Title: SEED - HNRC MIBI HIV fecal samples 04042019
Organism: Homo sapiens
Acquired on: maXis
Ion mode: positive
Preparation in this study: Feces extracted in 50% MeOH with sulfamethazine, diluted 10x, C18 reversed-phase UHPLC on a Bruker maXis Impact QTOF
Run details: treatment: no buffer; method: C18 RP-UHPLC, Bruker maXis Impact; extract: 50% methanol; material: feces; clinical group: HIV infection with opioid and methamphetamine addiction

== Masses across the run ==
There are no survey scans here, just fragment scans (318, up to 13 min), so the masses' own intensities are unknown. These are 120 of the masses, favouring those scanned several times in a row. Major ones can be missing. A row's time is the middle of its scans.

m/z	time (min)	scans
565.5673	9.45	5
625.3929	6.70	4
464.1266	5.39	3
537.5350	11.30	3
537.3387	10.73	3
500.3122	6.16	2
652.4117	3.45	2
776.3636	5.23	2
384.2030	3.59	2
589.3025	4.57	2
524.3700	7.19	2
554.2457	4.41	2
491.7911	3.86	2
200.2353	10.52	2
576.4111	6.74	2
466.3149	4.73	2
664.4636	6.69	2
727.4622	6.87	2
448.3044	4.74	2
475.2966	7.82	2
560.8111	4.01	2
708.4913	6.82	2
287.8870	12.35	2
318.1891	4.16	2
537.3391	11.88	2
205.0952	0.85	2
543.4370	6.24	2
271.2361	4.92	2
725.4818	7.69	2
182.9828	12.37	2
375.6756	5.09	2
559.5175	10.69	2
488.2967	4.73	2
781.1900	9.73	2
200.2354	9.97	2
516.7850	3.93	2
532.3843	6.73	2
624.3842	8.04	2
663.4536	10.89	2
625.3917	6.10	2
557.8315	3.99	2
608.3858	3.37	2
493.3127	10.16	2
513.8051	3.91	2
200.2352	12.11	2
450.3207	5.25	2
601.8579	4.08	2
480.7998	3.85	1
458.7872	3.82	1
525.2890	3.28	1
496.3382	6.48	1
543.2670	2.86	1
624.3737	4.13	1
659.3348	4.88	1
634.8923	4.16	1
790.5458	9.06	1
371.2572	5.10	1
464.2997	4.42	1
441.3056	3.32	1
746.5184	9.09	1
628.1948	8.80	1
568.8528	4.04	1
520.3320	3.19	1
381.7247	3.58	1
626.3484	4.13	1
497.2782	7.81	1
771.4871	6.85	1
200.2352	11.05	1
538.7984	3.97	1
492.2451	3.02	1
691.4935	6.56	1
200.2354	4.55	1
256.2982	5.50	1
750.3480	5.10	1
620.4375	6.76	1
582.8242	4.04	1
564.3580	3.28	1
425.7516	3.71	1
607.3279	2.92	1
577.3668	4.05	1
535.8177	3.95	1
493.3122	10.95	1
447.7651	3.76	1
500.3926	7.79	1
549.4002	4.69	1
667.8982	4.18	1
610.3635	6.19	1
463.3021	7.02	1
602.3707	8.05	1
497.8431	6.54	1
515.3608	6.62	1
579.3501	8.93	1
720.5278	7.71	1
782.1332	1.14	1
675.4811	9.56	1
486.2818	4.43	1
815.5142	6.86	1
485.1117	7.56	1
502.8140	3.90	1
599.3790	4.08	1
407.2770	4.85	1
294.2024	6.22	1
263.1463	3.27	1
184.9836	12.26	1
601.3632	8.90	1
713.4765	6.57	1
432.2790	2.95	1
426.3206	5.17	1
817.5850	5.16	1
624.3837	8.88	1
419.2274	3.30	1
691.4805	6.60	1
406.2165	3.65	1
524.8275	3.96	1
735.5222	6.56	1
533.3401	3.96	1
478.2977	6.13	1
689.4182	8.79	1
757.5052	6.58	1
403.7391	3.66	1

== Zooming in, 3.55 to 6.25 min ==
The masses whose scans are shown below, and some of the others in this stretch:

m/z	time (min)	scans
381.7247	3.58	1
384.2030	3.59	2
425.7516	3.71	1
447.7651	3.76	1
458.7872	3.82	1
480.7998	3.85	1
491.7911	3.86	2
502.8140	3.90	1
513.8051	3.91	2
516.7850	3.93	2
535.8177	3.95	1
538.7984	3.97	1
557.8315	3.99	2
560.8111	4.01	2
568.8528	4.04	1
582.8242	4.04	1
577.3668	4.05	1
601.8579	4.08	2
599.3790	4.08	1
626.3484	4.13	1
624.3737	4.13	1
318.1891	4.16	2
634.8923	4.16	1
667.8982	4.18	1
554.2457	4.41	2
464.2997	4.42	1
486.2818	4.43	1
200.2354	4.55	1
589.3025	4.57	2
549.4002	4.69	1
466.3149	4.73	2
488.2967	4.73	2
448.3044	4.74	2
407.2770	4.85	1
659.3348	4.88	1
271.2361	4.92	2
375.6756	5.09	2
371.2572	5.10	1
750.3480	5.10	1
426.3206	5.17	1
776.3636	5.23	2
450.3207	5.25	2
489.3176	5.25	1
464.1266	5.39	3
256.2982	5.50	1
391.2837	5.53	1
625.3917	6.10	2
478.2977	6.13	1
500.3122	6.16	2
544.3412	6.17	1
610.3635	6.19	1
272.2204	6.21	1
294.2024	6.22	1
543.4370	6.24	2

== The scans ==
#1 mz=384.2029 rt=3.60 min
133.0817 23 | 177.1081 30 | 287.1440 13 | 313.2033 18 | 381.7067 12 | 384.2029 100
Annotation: Ion formula probably C23H27N3NaO+. A better scan would help confirm this.

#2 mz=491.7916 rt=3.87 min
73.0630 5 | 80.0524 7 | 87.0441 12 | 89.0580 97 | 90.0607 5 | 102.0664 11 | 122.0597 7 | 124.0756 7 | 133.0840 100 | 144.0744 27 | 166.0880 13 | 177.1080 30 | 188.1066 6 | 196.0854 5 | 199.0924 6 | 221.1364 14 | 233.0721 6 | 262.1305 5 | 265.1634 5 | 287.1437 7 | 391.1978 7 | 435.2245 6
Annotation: Fragments with one fitting formula: 124.0756 C7H10NO+, 122.0597 C7H8NO+, 89.0580 C4H9O2+, 87.0441 C4H7O2+. Commonly read as 89.0580 (polyethylene glycol unit), though other structures fit.

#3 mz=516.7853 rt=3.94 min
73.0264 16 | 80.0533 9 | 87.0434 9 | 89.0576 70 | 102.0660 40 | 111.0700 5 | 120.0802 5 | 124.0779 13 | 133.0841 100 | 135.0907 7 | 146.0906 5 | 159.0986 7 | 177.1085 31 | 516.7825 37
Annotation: Fragments with one fitting formula: 89.0576 C4H9O2+, 87.0434 C4H7O2+, 73.0264 C3H5O2+. Commonly read as 89.0576 (polyethylene glycol unit), though other structures fit.

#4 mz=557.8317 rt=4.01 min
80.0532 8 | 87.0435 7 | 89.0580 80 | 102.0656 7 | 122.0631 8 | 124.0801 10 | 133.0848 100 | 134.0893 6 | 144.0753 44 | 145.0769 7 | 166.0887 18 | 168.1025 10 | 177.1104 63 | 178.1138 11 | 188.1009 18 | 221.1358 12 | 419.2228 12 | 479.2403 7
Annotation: Fragments with one fitting formula: 89.0580 C4H9O2+, 87.0435 C4H7O2+. Commonly read as 89.0580 (polyethylene glycol unit), though other structures fit.

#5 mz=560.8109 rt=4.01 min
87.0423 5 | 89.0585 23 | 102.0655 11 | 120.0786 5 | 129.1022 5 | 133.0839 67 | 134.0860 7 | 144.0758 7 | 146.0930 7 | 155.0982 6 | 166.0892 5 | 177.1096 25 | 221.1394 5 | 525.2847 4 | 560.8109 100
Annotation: Fragments with one fitting formula: 129.1022 C6H13N2O+, 89.0585 C4H9O2+, 87.0423 C4H7O2+. Commonly read as 89.0585 (polyethylene glycol unit), though other structures fit.

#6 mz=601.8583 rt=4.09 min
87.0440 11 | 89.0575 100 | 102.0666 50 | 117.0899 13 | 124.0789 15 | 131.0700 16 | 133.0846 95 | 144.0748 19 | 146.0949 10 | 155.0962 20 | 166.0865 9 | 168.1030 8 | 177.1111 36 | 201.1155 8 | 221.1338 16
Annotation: Fragments with one fitting formula: 146.0949 C10H12N+, 89.0575 C4H9O2+, 87.0440 C4H7O2+. Commonly read as 89.0575 (polyethylene glycol unit), though other structures fit.

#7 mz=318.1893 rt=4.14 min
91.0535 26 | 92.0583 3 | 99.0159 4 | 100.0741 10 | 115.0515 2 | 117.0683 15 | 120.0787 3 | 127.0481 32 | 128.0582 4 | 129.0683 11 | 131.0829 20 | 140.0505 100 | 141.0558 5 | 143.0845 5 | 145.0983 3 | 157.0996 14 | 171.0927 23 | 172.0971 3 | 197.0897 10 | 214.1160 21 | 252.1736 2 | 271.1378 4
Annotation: Ion formula probably C15H28NO6+. This spectrum alone may not be enough to confirm it.

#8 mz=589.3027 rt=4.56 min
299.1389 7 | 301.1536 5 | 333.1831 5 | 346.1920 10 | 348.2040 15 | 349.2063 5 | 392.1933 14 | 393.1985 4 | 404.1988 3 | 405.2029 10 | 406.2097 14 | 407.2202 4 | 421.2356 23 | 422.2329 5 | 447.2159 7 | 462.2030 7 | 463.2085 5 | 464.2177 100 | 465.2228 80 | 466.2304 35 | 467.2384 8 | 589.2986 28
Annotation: Ion C33H41N4O6+, likely [M+H]+ of C33H40N4O6; structure open. Class: Tetrapyrroles and derivatives.
Fragment ions:
m/z 589.2986 C33H41N4O6+ (precursor)
m/z 465.2228 C28H33O6+ (C5H8N4 lost)
m/z 464.2177 C31H30NO3+
m/z 463.2085 C28H31O6+ (C5H10N4 lost)
m/z 462.2030 C31H28NO3+
m/z 447.2159 C22H31N4O6+ (C11H10 lost)
m/z 405.2029 C26H29O4+ (C7H12N4O2 lost)
m/z 348.2040 C22H26N3O+
m/z 346.1920 C15H28N3O6+
m/z 333.1831 C23H25O2+
m/z 299.1389 C22H19O+
Possible structures for C33H40N4O6 [M+H]+ (probability):
CC=C1C(=CC2=NC(=Cc3[nH]c(CC4NC(=O)C(CC)=C4C)c(C)c3CCC(=O)O)C(CCC(=O)O)=C2C)NC(=O)C1C (in silico), p=0.13
something else, p=0.87

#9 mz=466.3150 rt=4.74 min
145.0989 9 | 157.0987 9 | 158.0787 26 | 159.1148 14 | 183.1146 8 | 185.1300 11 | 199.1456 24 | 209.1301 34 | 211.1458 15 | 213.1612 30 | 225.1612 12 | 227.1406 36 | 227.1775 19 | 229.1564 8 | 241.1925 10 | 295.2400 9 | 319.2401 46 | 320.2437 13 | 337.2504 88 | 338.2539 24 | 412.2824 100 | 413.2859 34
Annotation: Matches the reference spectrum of glycocholic acid. Formula C26H43NO6, ion [M+H]+, structure CC(CCC(=O)NCC(=O)O)C1CCC2C3C(O)CC4CC(O)CCC4(C)C3CC(O)C12C. A positional isomer or stereoisomer could give the same spectrum.
Fragment ions:
m/z 412.2824 C26H38NO3+ (3 H2O lost)
m/z 337.2504 C24H33O+
m/z 319.2401 C24H31+
m/z 241.1925 C18H25+
m/z 229.1564 C16H21O+
m/z 227.1775 C17H23+
m/z 227.1406 C16H19O+
m/z 225.1612 C17H21+
m/z 213.1612 C16H21+
m/z 211.1458 C16H19+
m/z 209.1301 C16H17+
m/z 199.1456 C15H19+
m/z 185.1300 C14H17+
m/z 183.1146 C14H15+
m/z 159.1148 C12H15+
m/z 158.0787 C7H12NO3+ (*C(C)CCC(=O)NCC(=O)O)
m/z 157.0987 C12H13+
m/z 145.0989 C11H13+

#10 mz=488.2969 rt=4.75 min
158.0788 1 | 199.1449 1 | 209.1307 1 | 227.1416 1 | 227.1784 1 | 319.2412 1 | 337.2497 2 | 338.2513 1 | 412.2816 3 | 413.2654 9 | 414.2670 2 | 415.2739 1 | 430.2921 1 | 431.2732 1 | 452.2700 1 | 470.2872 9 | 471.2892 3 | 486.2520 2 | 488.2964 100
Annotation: Elutes with scan 9, and together they fit one molecule, C26H43NO6, as [M+H]+ there and [M+Na]+ here. [M+Na]+ of C26H43NO6; probably glycocholic acid, CC(CCC(=O)NCC(=O)O)C1CCC2C3C(O)CC4CC(O)CCC4(C)C3CC(O)C12C or a near isomer.
Fragment ions:
m/z 488.2964 C26H43NNaO6+ (precursor)
m/z 430.2921 C26H40NO4+
m/z 415.2739 C24H40NaO4+ (C2H3NO2 lost)
m/z 413.2654 C26H37O4+
m/z 412.2816 C26H38NO3+
m/z 337.2497 C24H33O+
m/z 319.2412 C24H31+
m/z 227.1784 C17H23+
m/z 227.1416 C16H19O+
m/z 209.1307 C16H17+
m/z 158.0788 C7H12NO3+
Possible structures for C26H43NO6 [M+Na]+ (probability):
glycocholic acid, CC(CCC(=O)NCC(=O)O)C1CCC2C3C(O)CC4CC(O)CCC4(C)C3CC(O)C12C, p=0.37
CC(CCC(=O)NCC(=O)O)C1CCC2C3CC(O)C4CC(O)CCC4(C)C3CC(O)C12C, p=0.11
CC(CCC(=O)NCC(=O)O)C1CCC2C3(O)CCC4CC(O)CCC4(C)C3CC(O)C12C, p=0.05
something else, p=0.47

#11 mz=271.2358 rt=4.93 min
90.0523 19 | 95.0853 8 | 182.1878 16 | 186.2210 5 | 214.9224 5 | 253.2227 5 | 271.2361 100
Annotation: Ion formula probably C15H31N2O2+.
Fragment ions:
m/z 271.2361 C15H31N2O2+ (precursor)
m/z 253.2227 C15H29N2O+ (H2O lost)
m/z 186.2210 C12H28N+ (C3H3NO2 lost)
m/z 182.1878 C12H24N+ (C3H7NO2 lost)
m/z 95.0853 C7H11+ (C8H20N2O2 lost)
Possible structures for C15H30N2O2 [M+H]+ (probability):
2-[dodecanimidoyl(methyl)amino]acetic acid, CCCCCCCCCCCC(=N)N(C)CC(=O)O, p=0.24
something else, p=0.76

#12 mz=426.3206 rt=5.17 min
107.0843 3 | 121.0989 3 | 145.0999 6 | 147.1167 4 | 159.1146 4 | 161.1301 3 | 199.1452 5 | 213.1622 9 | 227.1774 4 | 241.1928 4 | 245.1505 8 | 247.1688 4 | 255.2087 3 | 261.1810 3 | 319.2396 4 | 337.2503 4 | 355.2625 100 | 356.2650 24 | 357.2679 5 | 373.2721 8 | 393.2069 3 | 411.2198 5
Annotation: Ion formula C24H44NO5+; adduct and structure open. A better scan would help confirm this.

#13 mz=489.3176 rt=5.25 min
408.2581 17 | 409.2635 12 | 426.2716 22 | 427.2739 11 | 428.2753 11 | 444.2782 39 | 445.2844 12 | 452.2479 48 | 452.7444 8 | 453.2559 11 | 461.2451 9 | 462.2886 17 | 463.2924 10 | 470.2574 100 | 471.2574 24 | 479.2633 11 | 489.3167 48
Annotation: Ion formula probably C27H46NaO6+. A better scan would help confirm this.

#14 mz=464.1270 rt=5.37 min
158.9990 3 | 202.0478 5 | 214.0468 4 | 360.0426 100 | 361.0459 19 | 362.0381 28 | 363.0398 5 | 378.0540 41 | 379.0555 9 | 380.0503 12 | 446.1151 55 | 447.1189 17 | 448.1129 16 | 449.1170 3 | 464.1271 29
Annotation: Ion formula C23H24ClFNO6+; adduct and structure open.

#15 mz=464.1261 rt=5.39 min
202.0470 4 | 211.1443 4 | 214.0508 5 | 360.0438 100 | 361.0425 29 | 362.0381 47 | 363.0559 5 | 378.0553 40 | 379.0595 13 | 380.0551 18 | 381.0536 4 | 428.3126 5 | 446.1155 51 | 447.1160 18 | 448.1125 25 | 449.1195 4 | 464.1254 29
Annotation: Ion formula C23H24ClFNO6+; adduct and structure open.

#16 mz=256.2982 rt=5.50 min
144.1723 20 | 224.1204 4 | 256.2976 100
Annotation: Ion formula C17H38N+; adduct and structure open. A better scan would help confirm this.
Fragment ions:
m/z 256.2976 C17H38N+ (precursor)
m/z 144.1723 C9H22N+ (C8H16 lost)

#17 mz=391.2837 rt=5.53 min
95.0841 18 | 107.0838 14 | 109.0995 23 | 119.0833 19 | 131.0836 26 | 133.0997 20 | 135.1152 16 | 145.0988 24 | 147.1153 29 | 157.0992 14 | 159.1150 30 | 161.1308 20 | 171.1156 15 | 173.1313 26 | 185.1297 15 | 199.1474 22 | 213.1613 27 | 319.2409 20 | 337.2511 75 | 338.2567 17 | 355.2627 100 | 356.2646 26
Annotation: Ion C24H39O4+, likely [M+H]+ of C24H38O4; structure open. Class: Steroids and steroid derivatives.
Fragment ions:
m/z 337.2511 C24H33O+ (3 H2O lost)
m/z 319.2409 C24H31+
m/z 213.1613 C16H21+ (C8H18O4 lost)
m/z 199.1474 C15H19+ (C9H20O4 lost)
m/z 185.1297 C14H17+
m/z 173.1313 C13H17+
m/z 171.1156 C13H15+
m/z 161.1308 C12H17+
m/z 159.1150 C12H15+
m/z 157.0992 C12H13+
m/z 147.1153 C11H15+
m/z 145.0988 C11H13+
m/z 135.1152 C10H15+
m/z 133.0997 C10H13+
m/z 131.0836 C10H11+
m/z 119.0833 C9H11+
m/z 109.0995 C8H13+
m/z 107.0838 C8H11+
m/z 95.0841 C7H11+
Possible structures (probability):
CC(CCC(=O)O)C1CCC2C3CC(=O)C4CC(O)CCC4(C)C3CCC12C as [M+H]+, p=0.16
3beta,7beta-Dihydroxychol-5-en-24-oic Acid, CC(CCC(=O)O)C1CCC2C3C(O)C=C4CC(O)CCC4(C)C3CCC12C as [M+H]+, p=0.06
Muricholic acid, CC(CCC(=O)O)C1CCC2C3C(O)C(O)C4CC(O)CCC4(C)C3CCC12C as [M+H-H2O]+, p=0.04
12alpha-hydroxy-3-oxo-5beta-cholan-24-oate, CC(CCC(=O)O)C1CCC2C3CCC4CC(=O)CCC4(C)C3CC(O)C12C as [M+H]+, p=0.04
something else, p=0.70

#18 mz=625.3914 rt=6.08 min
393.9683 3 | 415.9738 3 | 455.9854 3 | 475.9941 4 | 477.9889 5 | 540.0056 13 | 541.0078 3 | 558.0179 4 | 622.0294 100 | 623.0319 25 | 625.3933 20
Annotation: Ion formula probably C34H57O10+. This spectrum alone may not be enough to confirm it. Much of the strong signal is not assigned to this ion.

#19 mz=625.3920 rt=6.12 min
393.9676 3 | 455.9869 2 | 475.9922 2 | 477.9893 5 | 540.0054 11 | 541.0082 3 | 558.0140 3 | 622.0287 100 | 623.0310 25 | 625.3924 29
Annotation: Ion formula probably C34H57O10+. This spectrum alone may not be enough to confirm it. Much of the strong signal is not assigned to this ion.

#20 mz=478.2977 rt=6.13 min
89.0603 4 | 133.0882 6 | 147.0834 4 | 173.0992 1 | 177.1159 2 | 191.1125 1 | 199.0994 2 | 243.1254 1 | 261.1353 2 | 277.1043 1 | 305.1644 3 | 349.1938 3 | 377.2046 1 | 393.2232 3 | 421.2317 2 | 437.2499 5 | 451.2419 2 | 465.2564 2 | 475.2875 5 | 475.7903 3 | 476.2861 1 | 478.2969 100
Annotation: Unassigned.

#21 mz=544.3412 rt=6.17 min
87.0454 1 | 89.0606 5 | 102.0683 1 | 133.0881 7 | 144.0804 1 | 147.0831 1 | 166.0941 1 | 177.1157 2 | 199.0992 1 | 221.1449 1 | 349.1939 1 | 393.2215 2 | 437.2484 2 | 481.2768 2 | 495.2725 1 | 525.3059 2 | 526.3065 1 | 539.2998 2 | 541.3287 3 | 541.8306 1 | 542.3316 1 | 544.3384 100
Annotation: Ion formula probably C30H51KNO5+. Another ion of the same compound would help confirm this.

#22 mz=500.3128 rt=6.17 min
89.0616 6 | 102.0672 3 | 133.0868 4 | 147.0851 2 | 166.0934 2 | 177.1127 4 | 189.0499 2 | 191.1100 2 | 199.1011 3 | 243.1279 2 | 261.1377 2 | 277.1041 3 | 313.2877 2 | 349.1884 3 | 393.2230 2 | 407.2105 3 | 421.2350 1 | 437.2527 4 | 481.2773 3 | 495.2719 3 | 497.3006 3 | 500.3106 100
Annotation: Unknown.

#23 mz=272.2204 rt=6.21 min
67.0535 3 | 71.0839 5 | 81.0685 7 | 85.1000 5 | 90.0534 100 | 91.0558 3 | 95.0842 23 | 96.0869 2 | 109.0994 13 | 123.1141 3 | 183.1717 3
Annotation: [M+H]+ of C15H29NO3; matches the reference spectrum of CCCCCCCCCCCC(=O)NC(C)C(=O)O. Alternative with the same formula: N-Dodecanoyl-N-methylglycine.
Fragment ions:
m/z 183.1717 C12H23O+ (C3H7NO2 lost)
m/z 123.1141 C9H15+ (C6H15NO3 lost)
m/z 109.0994 C8H13+ (C7H17NO3 lost)
m/z 95.0842 C7H11+ (C8H19NO3 lost)
m/z 90.0534 C3H8NO2+ (C12H22O lost)
m/z 85.1000 C6H13+ (C9H17NO3 lost)
m/z 81.0685 C6H9+ (C9H21NO3 lost)

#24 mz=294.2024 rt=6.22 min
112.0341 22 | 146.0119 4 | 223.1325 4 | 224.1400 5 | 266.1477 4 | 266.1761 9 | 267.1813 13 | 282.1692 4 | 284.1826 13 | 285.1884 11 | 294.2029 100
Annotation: Appears at about the same time as scan 23, and the two masses fit one molecule, C15H29NO3, as [M+H]+ there and [M+Na]+ here. So this ion is probably C15H29NNaO3+.

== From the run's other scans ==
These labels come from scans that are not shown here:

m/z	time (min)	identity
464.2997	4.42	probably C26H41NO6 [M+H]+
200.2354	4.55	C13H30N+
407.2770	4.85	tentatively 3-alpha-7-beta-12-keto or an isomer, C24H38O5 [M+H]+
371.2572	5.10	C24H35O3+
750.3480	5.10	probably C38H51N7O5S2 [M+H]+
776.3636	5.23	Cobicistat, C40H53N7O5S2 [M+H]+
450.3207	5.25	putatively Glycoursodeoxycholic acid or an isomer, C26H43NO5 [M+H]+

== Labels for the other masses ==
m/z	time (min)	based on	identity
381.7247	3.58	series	probably a PEG-type polymer or detergent, in a series 44.026 Da apart in neutral mass
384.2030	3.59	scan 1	tentatively C23H27N3NaO+
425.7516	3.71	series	probably a PEG-type polymer or detergent, in a series 44.026 Da apart in neutral mass
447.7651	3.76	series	probably a PEG-type polymer or detergent, in a series 44.026 Da apart in neutral mass
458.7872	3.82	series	probably a PEG-type polymer or detergent, in a series 44.026 Da apart in neutral mass
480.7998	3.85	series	probably a PEG-type polymer or detergent, in a series 44.026 Da apart in neutral mass
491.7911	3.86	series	probably a PEG-type polymer or detergent, in a series 44.026 Da apart in neutral mass
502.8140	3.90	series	probably a PEG-type polymer or detergent, in a series 44.026 Da apart in neutral mass
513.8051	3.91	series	probably a PEG-type polymer or detergent, in a series 44.026 Da apart in neutral mass
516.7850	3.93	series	probably a PEG-type polymer or detergent, in a series 44.026 Da apart in neutral mass
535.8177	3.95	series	probably a PEG-type polymer or detergent, in a series 44.026 Da apart in neutral mass
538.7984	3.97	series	probably a PEG-type polymer or detergent, in a series 44.026 Da apart in neutral mass
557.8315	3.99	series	probably a PEG-type polymer or detergent, in a series 44.026 Da apart in neutral mass
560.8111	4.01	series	probably a PEG-type polymer or detergent, in a series 44.026 Da apart in neutral mass
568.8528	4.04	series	probably a PEG-type polymer or detergent, in a series 44.026 Da apart in neutral mass
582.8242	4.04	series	probably a PEG-type polymer or detergent, in a series 44.026 Da apart in neutral mass
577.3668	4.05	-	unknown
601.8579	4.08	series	probably a PEG-type polymer or detergent, in a series 44.026 Da apart in neutral mass
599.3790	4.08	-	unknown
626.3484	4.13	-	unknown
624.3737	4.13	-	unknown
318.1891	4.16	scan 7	tentatively C15H28NO6+
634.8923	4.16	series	probably a PEG-type polymer or detergent, in a series 44.026 Da apart in neutral mass
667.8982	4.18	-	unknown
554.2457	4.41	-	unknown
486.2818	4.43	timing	probably [M+Na]+ of the molecule that gives 464.2997 (C26H41NO6)
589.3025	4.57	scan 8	probably C33H40N4O6 [M+H]+
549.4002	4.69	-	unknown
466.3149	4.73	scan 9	putatively glycocholic acid, C26H43NO6 [M+H]+
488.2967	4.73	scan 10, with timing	probably [M+Na]+ of the molecule that gives 466.3149 (putatively glycocholic acid)
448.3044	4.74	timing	probably [M+H-H2O]+ of the molecule that gives 466.3149 (putatively glycocholic acid)
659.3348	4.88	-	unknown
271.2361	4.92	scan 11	tentatively C15H31N2O2+
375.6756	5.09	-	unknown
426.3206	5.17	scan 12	probably C24H44NO5+
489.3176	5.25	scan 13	tentatively C27H46NaO6+
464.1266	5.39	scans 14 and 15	probably C23H24ClFNO6+
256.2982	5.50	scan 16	probably C17H38N+
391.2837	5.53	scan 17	probably C24H38O4 [M+H]+
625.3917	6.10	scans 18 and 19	tentatively C34H57O10+ (the spectrum may be mixed)
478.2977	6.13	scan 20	unknown
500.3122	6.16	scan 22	unknown
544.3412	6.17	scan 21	tentatively C30H51KNO5+
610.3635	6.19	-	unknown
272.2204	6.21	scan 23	putatively CCCCCCCCCCCC(=O)NC(C)C(=O)O or an isomer, C15H29NO3 [M+H]+
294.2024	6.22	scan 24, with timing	probably [M+Na]+ of the molecule that gives 272.2204 (putatively CCCCCCCCCCCC(=O)NC(C)C(=O)O or an isomer)
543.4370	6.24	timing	probably [2M+H]+ of the molecule that gives 272.2204 (putatively CCCCCCCCCCCC(=O)NC(C)C(=O)O or an isomer)

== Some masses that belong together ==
- At 4.42 min, 2 masses probably come from one molecule, C26H41NO6: 464.2997 [M+H]+ and 486.2818 [M+Na]+.
- At 4.73 min, 3 masses probably come from one molecule, putatively glycocholic acid (C26H43NO6): 466.3149 [M+H]+, 488.2967 [M+Na]+ and 448.3044 [M+H-H2O]+.
- At 6.21 min, 3 masses probably come from one molecule, putatively CCCCCCCCCCCC(=O)NC(C)C(=O)O or an isomer (C15H29NO3): 272.2204 [M+H]+, 294.2024 [M+Na]+ and 543.4370 [2M+H]+.